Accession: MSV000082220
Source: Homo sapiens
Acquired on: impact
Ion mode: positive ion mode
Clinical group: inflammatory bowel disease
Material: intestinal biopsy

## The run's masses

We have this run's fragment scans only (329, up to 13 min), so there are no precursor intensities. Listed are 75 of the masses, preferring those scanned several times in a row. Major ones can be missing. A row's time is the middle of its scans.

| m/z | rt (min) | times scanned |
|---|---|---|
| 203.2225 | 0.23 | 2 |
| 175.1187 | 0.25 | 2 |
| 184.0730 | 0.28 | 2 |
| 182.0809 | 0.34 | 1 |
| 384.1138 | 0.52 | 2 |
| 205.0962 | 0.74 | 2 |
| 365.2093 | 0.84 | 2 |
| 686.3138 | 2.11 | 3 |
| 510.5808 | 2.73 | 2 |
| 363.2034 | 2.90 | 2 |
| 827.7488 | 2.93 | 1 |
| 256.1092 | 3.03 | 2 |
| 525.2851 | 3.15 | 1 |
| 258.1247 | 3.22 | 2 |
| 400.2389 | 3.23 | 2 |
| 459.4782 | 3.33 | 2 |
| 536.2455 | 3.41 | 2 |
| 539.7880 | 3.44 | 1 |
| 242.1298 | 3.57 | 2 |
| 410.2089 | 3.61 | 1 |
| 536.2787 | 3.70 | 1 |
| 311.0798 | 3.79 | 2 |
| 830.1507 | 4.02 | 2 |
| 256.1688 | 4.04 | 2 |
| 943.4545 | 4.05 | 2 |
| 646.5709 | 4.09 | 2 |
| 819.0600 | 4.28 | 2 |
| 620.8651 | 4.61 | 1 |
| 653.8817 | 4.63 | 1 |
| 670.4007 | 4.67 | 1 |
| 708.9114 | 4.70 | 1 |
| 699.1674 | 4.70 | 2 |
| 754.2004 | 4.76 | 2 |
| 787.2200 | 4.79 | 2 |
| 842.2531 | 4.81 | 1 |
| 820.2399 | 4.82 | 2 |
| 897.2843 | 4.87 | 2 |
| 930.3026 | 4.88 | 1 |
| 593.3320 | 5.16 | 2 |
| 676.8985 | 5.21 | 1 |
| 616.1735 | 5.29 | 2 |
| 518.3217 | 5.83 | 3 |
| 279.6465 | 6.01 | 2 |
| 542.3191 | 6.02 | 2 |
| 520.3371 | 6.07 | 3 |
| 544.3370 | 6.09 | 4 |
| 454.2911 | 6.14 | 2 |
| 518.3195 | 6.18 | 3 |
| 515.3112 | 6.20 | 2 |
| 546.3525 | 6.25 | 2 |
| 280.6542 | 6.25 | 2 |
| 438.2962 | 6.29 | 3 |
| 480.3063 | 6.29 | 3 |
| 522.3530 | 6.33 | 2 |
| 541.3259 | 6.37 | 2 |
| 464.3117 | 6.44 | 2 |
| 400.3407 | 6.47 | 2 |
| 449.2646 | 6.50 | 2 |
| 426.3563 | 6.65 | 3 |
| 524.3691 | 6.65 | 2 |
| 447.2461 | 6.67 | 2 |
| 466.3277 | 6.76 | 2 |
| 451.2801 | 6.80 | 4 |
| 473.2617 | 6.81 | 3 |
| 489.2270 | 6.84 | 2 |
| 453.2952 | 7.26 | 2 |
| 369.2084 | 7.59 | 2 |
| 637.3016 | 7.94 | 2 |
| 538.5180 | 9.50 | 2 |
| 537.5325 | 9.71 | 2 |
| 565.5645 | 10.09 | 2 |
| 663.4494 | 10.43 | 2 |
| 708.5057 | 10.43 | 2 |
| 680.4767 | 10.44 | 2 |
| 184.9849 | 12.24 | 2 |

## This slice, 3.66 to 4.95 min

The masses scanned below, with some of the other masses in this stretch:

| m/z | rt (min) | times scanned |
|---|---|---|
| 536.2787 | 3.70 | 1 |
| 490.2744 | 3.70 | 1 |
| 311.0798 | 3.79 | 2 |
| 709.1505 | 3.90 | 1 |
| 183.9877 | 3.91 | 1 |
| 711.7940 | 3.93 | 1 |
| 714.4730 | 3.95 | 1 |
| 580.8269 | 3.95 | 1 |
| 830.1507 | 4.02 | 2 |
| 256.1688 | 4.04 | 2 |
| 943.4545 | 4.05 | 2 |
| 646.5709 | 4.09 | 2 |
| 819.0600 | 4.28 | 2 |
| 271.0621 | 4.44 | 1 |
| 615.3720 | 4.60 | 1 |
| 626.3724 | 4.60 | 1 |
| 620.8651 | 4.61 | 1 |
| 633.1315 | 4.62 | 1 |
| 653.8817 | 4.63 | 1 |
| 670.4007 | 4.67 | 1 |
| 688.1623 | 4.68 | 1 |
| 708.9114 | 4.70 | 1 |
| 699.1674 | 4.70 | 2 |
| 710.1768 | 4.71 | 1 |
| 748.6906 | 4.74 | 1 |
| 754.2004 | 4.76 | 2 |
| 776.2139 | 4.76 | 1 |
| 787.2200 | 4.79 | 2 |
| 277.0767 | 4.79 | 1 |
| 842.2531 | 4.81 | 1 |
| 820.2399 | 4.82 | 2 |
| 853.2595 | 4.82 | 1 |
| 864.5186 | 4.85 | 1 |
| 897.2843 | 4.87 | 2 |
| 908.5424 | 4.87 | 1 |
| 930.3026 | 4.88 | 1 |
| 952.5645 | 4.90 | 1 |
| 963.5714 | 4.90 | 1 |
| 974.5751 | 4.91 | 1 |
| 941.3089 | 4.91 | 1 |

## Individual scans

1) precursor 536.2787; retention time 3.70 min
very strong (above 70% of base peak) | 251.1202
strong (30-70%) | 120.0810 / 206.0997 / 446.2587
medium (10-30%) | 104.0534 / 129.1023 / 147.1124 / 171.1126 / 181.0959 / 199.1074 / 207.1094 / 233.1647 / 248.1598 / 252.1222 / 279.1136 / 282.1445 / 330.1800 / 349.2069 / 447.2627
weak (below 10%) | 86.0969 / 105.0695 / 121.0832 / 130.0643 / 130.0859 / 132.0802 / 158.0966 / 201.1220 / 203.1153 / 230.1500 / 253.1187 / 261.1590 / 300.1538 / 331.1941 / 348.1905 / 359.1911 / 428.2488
By mass alone: 171.1126 C8H15N2O2+, 158.0966 C11H12N+, 147.1124 C6H15N2O2+, 132.0802 C9H10N+, 130.0859 C6H12NO2+, 130.0643 C9H8N+, 129.1023 C6H13N2O+, 120.0810 C8H10N+, 86.0969 C5H12N+.

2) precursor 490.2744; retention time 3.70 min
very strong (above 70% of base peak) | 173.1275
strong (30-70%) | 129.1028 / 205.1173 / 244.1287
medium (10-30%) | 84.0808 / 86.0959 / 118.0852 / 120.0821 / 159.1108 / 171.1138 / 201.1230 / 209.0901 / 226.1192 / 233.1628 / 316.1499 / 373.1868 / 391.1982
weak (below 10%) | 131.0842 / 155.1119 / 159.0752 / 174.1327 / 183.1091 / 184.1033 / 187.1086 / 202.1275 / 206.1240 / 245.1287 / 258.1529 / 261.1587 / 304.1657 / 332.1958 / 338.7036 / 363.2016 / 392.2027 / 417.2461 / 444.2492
By mass alone: 86.0959 C5H12N+, 84.0808 C5H10N+.

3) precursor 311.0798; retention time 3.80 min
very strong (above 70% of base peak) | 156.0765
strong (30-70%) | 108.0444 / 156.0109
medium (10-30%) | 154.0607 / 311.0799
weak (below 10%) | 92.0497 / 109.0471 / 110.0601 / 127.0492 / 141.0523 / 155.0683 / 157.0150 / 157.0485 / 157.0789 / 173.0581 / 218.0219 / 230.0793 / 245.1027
Likely Sulfadimethoxine, COc1cc(NS(=O)(=O)c2ccc(N)cc2)nc(OC)n1 (C12H14N4O4S, [M+H]+). (p = 0.79).
Structure candidates for C12H14N4O4S [M+H]+, most likely first: Sulfadimethoxine, COc1cc(NS(=O)(=O)c2ccc(N)cc2)nc(OC)n1 0.79; sulphamoprine, COc1cc(OC)nc(NS(=O)(=O)c2ccc(N)cc2)n1 0.09; Sulfadoxine, COc1ncnc(NS(=O)(=O)c2ccc(N)cc2)c1OC 0.05; something else 0.07
Annotated peaks: m/z 92.0497 C6H6N+ (*c1ccc(N)cc1); m/z 108.0444 C6H6NO+; m/z 154.0607 C6H8N3O2+ (*Nc1cc(OC)nc(OC)n1); m/z 156.0109 C6H6NO2S+ (*S(=O)(=O)c1ccc(N)cc1); m/z 156.0765 C6H10N3O2+ (*Nc1cc(OC)nc(OC)n1); m/z 218.0219 C6H8N3O4S+ (*S(=O)(=O)Nc1cc(OC)nc(OC)n1); m/z 245.1027 C12H13N4O2+ (loss of H2O2S); m/z 311.0799 C12H15N4O4S+ precursor

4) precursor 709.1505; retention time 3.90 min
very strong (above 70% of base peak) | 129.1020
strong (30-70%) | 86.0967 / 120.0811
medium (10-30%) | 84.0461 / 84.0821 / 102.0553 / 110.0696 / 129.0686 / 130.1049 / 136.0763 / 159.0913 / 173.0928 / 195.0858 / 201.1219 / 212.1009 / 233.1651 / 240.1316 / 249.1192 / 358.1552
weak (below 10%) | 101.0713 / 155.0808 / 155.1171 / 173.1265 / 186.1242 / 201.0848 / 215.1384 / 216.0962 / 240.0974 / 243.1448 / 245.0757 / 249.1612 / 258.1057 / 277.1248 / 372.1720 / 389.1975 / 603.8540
By mass alone: 159.0913 C10H11N2+, 129.1020 C6H13N2O+, 120.0811 C8H10N+, 102.0553 C4H8NO2+, 101.0713 C4H9N2O+, 86.0967 C5H12N+.

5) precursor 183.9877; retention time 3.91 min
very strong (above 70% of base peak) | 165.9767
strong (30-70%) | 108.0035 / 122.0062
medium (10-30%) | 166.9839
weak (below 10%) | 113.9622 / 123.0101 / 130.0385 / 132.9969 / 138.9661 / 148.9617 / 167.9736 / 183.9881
Best ion formula, uncertain: C7H6NOS2+. This spectrum alone may not be enough to confirm it. (p = 0.84).
Structure candidates for C7H5NOS2 [M+H]+, most likely first: 2-hydroxysulfanyl-1,3-benzothiazole, OSc1nc2ccccc2s1 0.42; something else 0.58
Annotated peaks: m/z 108.0035 C6H4S+•; m/z 122.0062 C6H4NS+ (loss of CH2OS); m/z 165.9767 C7H4NS2+ (loss of H2O); m/z 183.9881 C7H6NOS2+ precursor

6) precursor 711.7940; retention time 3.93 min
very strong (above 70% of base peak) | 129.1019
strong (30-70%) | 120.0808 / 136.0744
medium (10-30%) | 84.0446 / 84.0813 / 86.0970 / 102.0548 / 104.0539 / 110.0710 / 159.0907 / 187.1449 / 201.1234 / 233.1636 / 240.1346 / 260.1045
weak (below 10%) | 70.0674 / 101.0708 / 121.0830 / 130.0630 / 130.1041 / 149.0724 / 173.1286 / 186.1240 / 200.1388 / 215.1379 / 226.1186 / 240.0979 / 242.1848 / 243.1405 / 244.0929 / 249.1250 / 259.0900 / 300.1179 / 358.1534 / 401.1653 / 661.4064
By mass alone: 159.0907 C10H11N2+, 129.1019 C6H13N2O+, 120.0808 C8H10N+, 110.0710 C5H8N3+, 102.0548 C4H8NO2+, 101.0708 C4H9N2O+, 86.0970 C5H12N+, 84.0813 C5H10N+, 84.0446 C4H6NO+.

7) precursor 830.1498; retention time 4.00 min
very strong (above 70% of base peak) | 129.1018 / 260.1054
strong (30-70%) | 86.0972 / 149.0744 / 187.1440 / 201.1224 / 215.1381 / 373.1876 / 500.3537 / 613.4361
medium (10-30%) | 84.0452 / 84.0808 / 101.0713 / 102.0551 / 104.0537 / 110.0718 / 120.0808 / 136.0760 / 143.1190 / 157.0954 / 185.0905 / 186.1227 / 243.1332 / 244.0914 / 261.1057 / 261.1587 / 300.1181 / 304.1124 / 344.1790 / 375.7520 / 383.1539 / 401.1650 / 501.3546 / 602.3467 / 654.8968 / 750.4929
By mass alone: 136.0760 C8H10NO+, 129.1018 C6H13N2O+, 120.0808 C8H10N+, 102.0551 C4H8NO2+, 101.0713 C4H9N2O+, 84.0808 C5H10N+.

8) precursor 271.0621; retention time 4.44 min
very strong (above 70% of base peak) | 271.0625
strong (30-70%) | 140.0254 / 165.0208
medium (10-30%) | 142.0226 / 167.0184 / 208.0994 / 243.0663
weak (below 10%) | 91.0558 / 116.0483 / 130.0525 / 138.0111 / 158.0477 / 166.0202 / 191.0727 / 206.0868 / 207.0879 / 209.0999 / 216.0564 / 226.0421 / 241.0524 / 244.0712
Ion C15H12ClN2O+, likely [M+H]+ of C15H11ClN2O; structure open. (p = 0.98). Class: Benzodiazepines.
Annotated peaks: m/z 116.0483 C8H6N+; m/z 138.0111 C7H5ClN+; m/z 140.0254 C7H7ClN+; m/z 158.0477 C9H6N2O+•; m/z 165.0208 C8H6ClN2+; m/z 191.0727 C14H9N+•; m/z 208.0994 C14H12N2+•; m/z 216.0564 C13H11ClN+ (loss of C2HNO); m/z 226.0421 C14H9ClN+ (loss of CH3NO); m/z 241.0524 C14H10ClN2+ (loss of CH2O); m/z 271.0625 C15H12ClN2O+ precursor

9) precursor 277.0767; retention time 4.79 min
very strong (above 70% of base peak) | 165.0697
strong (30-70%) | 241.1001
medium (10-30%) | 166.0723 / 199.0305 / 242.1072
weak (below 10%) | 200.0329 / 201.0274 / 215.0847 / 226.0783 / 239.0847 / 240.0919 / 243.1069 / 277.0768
Likely (2-Chlorophenyl)diphenylmethanol, OC(c1ccccc1)(c1ccccc1)c1ccccc1Cl (C19H15ClO, [M+H-H2O]+). (p = 0.76). Class: Triphenyl compounds.
Structure candidates for C19H15ClO [M+H-H2O]+, most likely first: (2-Chlorophenyl)diphenylmethanol, OC(c1ccccc1)(c1ccccc1)c1ccccc1Cl 0.76; something else 0.24
Annotated peaks: m/z 165.0697 C13H9+; m/z 199.0305 C13H8Cl+ (loss of C6H6); m/z 241.1001 C19H13+ (loss of HCl); m/z 277.0768 C19H14Cl+ precursor

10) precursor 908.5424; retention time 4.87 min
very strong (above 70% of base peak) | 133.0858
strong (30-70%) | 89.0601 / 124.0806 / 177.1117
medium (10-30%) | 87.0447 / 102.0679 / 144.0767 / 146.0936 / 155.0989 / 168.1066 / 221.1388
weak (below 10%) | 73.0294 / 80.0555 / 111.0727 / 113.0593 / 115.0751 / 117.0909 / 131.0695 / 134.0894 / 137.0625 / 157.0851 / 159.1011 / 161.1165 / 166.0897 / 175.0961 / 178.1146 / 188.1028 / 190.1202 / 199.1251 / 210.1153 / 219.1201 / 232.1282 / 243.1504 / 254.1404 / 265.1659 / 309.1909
By mass alone: 133.0858 C6H13O3+, 117.0909 C6H13O2+, 89.0601 C4H9O2+.

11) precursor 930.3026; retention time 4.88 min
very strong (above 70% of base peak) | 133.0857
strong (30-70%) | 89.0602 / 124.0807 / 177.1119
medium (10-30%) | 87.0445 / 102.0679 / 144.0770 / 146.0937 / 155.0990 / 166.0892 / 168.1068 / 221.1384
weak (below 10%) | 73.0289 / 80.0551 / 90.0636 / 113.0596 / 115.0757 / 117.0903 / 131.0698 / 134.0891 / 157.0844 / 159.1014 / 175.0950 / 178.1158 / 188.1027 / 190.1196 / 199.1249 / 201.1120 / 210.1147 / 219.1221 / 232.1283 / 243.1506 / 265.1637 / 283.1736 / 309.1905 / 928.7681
By mass alone: 133.0857 C6H13O3+, 113.0596 C6H9O2+, 89.0602 C4H9O2+, 87.0445 C4H7O2+.

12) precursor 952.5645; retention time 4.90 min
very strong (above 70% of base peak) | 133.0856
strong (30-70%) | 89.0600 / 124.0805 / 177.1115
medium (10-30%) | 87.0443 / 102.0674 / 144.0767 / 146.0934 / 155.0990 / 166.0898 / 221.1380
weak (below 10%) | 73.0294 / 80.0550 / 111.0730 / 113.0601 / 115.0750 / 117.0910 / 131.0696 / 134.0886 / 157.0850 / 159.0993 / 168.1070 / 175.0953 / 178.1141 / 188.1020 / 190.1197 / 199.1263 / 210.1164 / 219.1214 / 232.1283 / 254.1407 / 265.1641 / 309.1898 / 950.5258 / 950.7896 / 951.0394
By mass alone: 133.0856 C6H13O3+, 117.0910 C6H13O2+, 113.0601 C6H9O2+, 89.0600 C4H9O2+, 87.0443 C4H7O2+.

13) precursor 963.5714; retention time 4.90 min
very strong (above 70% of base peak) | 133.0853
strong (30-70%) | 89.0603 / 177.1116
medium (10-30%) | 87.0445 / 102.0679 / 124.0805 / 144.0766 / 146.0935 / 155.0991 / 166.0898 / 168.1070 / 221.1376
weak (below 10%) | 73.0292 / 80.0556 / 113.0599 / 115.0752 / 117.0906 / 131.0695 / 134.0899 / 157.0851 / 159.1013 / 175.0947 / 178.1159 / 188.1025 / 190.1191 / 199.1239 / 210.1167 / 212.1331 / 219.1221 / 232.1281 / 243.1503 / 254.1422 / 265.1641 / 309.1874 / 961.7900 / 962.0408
By mass alone: 144.0766 C5H10N3O2+, 87.0445 C4H7O2+.

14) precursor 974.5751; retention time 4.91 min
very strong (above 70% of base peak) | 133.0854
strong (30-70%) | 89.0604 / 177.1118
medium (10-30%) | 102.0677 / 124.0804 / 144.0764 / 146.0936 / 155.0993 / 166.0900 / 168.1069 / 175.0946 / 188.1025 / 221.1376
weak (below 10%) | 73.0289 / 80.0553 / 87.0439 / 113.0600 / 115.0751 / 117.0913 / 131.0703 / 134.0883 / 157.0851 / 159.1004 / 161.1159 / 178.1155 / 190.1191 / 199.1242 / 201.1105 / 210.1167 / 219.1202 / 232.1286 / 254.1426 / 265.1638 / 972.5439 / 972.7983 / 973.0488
By mass alone: 144.0764 C5H10N3O2+, 131.0703 C6H11O3+, 117.0913 C6H13O2+, 113.0600 C6H9O2+, 87.0439 C4H7O2+.

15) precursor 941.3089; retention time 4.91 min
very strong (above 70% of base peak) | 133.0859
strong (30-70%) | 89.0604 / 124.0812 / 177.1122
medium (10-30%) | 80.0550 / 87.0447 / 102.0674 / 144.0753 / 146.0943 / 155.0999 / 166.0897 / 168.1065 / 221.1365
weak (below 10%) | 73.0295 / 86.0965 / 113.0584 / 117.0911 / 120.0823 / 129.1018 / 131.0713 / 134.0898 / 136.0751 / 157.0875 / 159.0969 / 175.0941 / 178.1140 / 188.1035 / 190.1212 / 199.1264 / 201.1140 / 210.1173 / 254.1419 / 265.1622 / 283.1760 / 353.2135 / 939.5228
By mass alone: 133.0859 C6H13O3+, 129.1018 C6H13N2O+, 117.0911 C6H13O2+.

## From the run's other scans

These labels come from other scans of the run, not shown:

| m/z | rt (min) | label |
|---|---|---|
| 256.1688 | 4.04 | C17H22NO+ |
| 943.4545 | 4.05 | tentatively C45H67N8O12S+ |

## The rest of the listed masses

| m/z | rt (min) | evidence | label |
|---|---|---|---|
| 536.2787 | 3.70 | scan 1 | not assigned |
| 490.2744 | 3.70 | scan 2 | not assigned |
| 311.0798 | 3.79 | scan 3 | likely Sulfadimethoxine, C12H14N4O4S [M+H]+, often an added standard |
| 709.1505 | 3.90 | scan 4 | not assigned |
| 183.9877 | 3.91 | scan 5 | tentatively C7H6NOS2+ |
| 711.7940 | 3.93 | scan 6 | not assigned |
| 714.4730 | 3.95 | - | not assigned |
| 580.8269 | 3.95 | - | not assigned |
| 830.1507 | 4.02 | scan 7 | not assigned |
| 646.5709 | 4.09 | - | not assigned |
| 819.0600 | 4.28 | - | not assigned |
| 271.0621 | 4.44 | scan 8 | probably C15H11ClN2O [M+H]+ |
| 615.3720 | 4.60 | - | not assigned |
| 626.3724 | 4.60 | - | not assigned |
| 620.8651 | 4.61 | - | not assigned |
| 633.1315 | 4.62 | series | probably a PEG-type polymer or detergent, in a series 44.026 Da apart in neutral mass |
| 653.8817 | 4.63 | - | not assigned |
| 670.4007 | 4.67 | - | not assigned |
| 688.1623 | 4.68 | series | probably a PEG-type polymer or detergent, in a series 44.026 Da apart in neutral mass |
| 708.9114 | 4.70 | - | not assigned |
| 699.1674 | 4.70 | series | probably a PEG-type polymer or detergent, in a series 44.026 Da apart in neutral mass |
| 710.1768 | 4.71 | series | probably a PEG-type polymer or detergent, in a series 44.026 Da apart in neutral mass |
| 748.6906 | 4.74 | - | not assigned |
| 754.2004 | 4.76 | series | probably a PEG-type polymer or detergent, in a series 44.026 Da apart in neutral mass |
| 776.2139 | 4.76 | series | probably a PEG-type polymer or detergent, in a series 44.026 Da apart in neutral mass |
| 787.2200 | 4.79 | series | probably a PEG-type polymer or detergent, in a series 44.026 Da apart in neutral mass |
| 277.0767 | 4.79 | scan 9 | likely (2-Chlorophenyl)diphenylmethanol, C19H15ClO [M+H-H2O]+ |
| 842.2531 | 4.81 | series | probably a PEG-type polymer or detergent, in a series 44.026 Da apart in neutral mass |
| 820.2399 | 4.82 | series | probably a PEG-type polymer or detergent, in a series 44.026 Da apart in neutral mass |
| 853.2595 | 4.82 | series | probably a PEG-type polymer or detergent, in a series 44.026 Da apart in neutral mass |
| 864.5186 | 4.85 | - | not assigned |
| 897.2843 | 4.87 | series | probably a PEG-type polymer or detergent, in a series 44.026 Da apart in neutral mass |
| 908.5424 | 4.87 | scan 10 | not assigned |
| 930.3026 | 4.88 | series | probably a PEG-type polymer or detergent, in a series 44.026 Da apart in neutral mass |
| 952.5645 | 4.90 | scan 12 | not assigned |
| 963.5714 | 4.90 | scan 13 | not assigned |
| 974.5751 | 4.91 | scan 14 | not assigned |
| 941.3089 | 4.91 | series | probably a PEG-type polymer or detergent, in a series 44.026 Da apart in neutral mass |